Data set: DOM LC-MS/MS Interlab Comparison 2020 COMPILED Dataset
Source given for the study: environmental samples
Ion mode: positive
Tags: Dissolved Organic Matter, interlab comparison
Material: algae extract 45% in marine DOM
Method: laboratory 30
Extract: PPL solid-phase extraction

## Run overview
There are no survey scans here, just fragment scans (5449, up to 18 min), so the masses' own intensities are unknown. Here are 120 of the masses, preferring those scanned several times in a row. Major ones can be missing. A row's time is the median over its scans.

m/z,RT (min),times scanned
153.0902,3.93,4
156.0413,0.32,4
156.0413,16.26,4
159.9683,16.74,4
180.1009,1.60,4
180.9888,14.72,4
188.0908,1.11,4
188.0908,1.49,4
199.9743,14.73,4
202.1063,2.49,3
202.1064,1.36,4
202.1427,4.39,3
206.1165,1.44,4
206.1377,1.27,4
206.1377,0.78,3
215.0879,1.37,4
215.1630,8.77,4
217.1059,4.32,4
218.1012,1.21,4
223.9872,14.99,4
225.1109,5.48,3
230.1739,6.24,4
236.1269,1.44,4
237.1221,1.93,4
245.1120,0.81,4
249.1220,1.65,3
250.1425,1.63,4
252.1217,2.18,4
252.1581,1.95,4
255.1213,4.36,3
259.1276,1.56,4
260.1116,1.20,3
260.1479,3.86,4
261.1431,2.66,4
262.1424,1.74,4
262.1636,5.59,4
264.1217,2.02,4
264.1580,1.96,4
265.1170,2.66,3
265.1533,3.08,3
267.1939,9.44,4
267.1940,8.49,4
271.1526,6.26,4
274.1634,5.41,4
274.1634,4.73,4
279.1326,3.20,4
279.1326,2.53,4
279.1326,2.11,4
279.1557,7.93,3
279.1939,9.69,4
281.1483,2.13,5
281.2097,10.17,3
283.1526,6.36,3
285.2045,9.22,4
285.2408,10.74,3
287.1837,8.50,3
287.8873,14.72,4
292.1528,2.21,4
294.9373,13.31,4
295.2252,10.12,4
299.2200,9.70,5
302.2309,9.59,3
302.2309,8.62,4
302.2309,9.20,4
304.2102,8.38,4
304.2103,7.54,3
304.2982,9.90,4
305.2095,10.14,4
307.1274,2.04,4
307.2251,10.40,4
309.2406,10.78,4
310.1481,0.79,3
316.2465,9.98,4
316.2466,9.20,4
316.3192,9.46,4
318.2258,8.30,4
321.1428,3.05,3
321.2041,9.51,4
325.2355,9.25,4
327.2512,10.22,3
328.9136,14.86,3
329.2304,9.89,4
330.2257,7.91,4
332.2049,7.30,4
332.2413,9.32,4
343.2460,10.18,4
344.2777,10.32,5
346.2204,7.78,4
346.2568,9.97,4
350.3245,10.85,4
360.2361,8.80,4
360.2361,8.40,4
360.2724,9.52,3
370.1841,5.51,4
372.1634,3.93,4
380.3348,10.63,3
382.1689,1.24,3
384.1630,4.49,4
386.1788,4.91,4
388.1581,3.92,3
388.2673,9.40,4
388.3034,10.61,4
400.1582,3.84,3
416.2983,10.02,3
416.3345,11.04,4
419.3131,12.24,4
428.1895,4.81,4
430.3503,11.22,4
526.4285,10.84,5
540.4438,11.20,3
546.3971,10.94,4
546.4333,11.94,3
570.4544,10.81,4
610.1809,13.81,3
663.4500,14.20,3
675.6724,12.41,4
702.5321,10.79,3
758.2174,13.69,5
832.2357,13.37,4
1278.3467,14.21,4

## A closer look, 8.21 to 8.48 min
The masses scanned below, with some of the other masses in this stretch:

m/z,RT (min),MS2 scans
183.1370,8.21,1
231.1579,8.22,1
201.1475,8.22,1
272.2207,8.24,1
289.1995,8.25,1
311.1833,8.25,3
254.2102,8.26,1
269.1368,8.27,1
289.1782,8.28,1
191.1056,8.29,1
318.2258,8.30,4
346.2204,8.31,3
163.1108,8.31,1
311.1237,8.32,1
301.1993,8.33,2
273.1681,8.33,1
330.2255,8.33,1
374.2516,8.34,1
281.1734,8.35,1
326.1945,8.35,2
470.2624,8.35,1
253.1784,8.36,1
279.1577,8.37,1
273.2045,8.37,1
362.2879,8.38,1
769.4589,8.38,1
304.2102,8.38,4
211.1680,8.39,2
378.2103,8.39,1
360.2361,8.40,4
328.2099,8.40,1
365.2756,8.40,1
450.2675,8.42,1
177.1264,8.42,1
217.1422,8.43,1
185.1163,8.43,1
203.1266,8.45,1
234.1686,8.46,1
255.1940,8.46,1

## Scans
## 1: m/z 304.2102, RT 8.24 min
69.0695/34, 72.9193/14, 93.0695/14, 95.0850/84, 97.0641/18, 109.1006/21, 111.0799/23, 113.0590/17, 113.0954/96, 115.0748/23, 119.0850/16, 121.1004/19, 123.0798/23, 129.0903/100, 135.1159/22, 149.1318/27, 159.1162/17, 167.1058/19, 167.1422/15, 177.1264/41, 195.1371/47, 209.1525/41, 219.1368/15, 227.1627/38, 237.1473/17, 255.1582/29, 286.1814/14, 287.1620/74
C15H30NO5+; most likely C15H26O5 as [M+NH4]+. No structure assigned.

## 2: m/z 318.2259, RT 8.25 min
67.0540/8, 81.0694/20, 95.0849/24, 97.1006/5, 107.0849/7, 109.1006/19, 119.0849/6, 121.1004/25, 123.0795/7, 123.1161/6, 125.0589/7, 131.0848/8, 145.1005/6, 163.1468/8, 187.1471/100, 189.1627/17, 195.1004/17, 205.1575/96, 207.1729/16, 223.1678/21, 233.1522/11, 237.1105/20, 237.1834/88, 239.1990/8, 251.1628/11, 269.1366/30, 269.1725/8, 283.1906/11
C16H32NO5+; most likely C16H28O5 as [M+NH4]+. No structure assigned.

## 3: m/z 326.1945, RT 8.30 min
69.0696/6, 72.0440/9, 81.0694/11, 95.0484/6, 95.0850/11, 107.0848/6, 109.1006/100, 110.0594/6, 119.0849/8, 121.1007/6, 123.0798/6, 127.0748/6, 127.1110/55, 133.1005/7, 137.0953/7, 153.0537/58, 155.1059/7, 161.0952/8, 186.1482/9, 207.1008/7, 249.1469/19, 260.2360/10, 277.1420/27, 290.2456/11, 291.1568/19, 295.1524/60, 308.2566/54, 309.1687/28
Ion formula C17H28NO5+; adduct and structure open.

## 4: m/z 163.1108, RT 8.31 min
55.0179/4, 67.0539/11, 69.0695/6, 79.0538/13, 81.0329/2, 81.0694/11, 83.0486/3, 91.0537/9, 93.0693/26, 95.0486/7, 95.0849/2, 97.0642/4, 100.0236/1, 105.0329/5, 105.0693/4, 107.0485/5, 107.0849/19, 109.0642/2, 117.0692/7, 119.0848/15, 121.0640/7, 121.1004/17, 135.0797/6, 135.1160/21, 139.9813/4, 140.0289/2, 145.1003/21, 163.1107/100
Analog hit: 3-(2-methylpropyl)-3a,4,5,6-tetrahydro-2-benzofuran-1(3h)-one | CC(C)CC1OC(=O)C2=CCCCC21 | [M+H-H2O]+ | delta -14.0157 | -CH2. That gives C11H15O+. The scaffold is a hypothesis.

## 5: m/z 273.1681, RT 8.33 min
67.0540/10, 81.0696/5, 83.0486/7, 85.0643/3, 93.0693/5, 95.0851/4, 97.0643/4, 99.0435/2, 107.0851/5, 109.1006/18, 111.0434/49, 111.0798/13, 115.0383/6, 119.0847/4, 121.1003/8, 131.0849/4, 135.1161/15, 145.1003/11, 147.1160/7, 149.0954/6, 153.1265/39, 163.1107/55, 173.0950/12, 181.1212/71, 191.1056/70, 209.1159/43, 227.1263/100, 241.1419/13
Peaks explained: 227.1263 C12H19O4+, 181.1212 C11H17O2+. C14H25O5+; most likely C14H24O5 as [M+H]+. No structure assigned.

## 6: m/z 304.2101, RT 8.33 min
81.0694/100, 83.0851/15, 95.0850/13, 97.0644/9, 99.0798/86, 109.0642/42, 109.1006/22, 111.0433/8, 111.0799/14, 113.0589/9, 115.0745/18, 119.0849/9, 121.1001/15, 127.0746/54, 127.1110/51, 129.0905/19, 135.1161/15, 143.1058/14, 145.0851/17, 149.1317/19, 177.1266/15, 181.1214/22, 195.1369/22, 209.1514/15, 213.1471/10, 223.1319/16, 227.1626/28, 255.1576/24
Ion formula C15H30NO5+; adduct and structure open.

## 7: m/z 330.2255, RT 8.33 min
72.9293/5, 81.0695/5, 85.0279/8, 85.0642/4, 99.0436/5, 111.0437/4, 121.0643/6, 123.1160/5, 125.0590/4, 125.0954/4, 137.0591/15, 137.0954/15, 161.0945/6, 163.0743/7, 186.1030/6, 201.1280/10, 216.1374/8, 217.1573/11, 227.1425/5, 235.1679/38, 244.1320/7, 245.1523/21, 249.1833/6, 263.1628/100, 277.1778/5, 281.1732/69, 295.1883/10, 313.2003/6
Fragments: 281.1732 C16H25O4+, 263.1628 C16H23O3+. C17H32NO5+; most likely C17H28O5 as [M+NH4]+. No structure assigned.

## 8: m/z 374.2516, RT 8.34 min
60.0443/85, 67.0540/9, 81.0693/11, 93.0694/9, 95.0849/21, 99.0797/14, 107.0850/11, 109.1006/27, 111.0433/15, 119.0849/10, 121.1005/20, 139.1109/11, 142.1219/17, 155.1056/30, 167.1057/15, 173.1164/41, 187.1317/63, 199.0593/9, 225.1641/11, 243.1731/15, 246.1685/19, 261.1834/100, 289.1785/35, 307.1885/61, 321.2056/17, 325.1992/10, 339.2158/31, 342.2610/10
Ion formula C19H36NO6+; adduct and structure open.

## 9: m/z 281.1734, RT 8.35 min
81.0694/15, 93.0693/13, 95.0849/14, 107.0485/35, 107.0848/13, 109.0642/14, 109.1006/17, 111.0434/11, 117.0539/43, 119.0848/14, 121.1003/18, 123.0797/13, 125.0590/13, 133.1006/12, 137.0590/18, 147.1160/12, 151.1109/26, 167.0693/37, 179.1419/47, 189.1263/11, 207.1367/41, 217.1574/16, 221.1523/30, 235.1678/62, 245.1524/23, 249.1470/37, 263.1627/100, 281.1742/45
Fragment formulas: 263.1627 C16H23O3+, 235.1678 C15H23O2+. Ion formula C16H25O4+; adduct and structure open.

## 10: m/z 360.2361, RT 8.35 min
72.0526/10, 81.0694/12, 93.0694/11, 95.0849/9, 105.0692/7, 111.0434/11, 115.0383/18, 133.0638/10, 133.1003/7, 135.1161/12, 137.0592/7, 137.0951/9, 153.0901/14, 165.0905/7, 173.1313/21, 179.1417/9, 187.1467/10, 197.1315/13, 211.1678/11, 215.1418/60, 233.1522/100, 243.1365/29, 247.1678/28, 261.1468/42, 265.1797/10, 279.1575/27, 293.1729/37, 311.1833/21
C18H34NO6+; most likely C18H30O6 as [M+NH4]+. No structure assigned.

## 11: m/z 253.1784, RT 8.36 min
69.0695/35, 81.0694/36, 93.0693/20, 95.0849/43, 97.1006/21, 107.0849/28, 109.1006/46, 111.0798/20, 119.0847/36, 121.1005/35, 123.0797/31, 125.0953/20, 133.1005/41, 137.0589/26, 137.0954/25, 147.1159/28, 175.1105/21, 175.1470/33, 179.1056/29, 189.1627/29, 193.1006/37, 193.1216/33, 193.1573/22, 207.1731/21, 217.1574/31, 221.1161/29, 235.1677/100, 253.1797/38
Assigned product ions: 235.1677 C15H23O2+, 109.1006 C8H13+, 95.0849 C7H11+. Ion formula C15H25O3+; adduct and structure open.

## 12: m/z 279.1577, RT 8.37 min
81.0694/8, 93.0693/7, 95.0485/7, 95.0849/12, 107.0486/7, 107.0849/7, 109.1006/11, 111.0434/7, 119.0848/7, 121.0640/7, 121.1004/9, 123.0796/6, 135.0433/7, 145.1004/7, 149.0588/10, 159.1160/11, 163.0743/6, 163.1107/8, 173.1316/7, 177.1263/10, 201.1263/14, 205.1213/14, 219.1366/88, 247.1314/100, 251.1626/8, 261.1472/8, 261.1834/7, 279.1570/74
Ion formula C16H23O4+; adduct and structure open.

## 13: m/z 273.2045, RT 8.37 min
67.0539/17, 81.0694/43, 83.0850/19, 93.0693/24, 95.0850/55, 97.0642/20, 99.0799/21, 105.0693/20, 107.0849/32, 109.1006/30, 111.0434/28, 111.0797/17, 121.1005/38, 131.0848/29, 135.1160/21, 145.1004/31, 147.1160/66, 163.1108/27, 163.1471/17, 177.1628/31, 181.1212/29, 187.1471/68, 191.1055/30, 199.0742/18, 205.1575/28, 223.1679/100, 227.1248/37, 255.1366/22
C15H29O4+; most likely C15H28O4 as [M+H]+. No structure assigned.

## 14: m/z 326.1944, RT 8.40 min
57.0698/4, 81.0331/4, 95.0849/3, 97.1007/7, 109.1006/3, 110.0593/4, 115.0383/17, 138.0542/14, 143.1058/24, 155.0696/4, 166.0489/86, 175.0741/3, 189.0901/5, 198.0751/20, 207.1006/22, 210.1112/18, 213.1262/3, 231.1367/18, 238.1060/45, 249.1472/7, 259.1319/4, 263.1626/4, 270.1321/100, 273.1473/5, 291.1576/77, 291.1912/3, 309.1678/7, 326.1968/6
Ion formula C17H28NO5+; adduct and structure open.

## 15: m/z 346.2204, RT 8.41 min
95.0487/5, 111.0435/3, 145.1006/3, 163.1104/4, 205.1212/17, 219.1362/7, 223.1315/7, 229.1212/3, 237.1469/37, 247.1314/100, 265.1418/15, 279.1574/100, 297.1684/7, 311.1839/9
C17H32NO6+; most likely C17H28O6 as [M+NH4]+. No structure assigned.

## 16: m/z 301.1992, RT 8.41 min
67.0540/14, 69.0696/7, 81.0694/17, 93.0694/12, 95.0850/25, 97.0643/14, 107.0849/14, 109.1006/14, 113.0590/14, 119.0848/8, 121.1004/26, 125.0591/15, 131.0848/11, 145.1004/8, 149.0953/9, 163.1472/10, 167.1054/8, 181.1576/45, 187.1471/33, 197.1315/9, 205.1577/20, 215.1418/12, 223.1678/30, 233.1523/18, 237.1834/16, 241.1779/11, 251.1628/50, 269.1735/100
Elutes with scan 2, and together they fit one molecule, C16H28O5, as [M+NH4]+ there and [M+H]+ here. That would make the ion C16H29O5+.

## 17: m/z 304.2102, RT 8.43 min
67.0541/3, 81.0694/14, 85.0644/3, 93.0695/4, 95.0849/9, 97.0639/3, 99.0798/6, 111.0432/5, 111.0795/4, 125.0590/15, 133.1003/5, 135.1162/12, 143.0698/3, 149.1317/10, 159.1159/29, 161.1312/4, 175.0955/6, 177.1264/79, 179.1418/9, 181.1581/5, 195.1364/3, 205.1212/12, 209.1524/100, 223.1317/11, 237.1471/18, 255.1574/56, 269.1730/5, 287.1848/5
Ion formula C15H30NO5+; adduct and structure open.

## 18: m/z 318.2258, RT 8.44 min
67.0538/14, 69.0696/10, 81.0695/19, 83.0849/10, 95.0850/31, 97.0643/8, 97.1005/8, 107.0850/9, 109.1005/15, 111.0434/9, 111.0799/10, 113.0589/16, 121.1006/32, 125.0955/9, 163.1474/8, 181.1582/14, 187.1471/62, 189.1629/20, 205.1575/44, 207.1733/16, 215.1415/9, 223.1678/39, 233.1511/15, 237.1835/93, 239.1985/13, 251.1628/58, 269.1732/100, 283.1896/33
Fragments: 269.1732 C15H25O4+, 237.1835 C15H25O2+, 187.1471 C14H19+. C16H32NO5+; most likely C16H28O5 as [M+NH4]+. No structure assigned.

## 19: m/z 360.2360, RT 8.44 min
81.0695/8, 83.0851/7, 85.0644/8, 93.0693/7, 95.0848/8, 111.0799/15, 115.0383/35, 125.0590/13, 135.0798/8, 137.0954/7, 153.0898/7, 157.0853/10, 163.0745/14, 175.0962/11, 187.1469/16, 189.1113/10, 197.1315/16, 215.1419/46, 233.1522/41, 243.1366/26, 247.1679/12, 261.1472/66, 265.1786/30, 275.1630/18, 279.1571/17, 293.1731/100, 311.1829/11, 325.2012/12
C18H34NO6+; most likely C18H30O6 as [M+NH4]+. No structure assigned.

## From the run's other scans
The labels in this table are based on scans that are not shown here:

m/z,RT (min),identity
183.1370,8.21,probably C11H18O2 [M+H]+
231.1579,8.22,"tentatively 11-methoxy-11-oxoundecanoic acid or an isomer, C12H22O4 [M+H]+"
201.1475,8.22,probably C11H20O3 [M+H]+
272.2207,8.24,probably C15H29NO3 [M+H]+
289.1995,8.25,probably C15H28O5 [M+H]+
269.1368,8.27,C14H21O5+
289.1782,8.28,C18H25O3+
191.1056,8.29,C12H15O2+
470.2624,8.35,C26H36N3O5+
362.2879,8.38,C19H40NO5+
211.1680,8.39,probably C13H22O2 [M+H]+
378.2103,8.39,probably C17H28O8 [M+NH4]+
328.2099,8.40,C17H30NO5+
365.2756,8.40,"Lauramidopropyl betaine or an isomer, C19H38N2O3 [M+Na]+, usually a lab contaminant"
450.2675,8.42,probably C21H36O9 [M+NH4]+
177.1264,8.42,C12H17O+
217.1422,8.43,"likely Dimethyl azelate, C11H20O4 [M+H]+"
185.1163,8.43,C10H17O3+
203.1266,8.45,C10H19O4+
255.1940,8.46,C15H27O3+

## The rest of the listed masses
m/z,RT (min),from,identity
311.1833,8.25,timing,probably [M+H-H2O]+ of the molecule that gives 346.2204 (C17H28O6)
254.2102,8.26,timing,probably [M+H-H2O]+ of the molecule that gives 272.2207 (C15H29NO3)
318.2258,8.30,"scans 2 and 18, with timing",probably [M+NH4]+ of the molecule that gives 301.1993 (C16H28O5)
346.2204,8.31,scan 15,probably C17H28O6 [M+NH4]+
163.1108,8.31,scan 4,C11H15O+
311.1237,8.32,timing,probably [M+K]+ of the molecule that gives 273.1681 (C14H24O5)
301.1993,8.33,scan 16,probably C16H28O5 [M+H]+
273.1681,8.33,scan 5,probably C14H24O5 [M+H]+
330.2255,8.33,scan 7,probably C17H28O5 [M+NH4]+
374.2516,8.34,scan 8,C19H36NO6+
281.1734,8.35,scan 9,C16H25O4+
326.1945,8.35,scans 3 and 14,C17H28NO5+
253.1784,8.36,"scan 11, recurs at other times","C15H25O3+ (perhaps background, or a peak's tail)"
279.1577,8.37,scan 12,C16H23O4+
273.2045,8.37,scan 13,probably C15H28O4 [M+H]+
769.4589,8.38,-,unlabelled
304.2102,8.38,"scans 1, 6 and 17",probably C15H26O5 [M+NH4]+
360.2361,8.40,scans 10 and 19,probably C18H30O6 [M+NH4]+
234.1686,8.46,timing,probably [M+NH4]+ of the molecule that gives 217.1422 (likely Dimethyl azelate)

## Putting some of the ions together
- At 8.24 min, 2 masses probably come from one molecule, C15H29NO3: 272.2207 [M+H]+ and 254.2102 [M+H-H2O]+.
- At 8.31 min, 2 masses probably come from one molecule, C17H28O6: 346.2204 [M+NH4]+ and 311.1833 [M+H-H2O]+.
- At 8.33 min, 2 masses probably come from one molecule, C16H28O5: 301.1993 [M+H]+ and 318.2258 [M+NH4]+.
- At 8.33 min, 2 masses probably come from one molecule, C14H24O5: 273.1681 [M+H]+ and 311.1237 [M+K]+.
- At 8.43 min, 2 masses probably come from one molecule, likely Dimethyl azelate (C11H20O4): 217.1422 [M+H]+ and 234.1686 [M+NH4]+.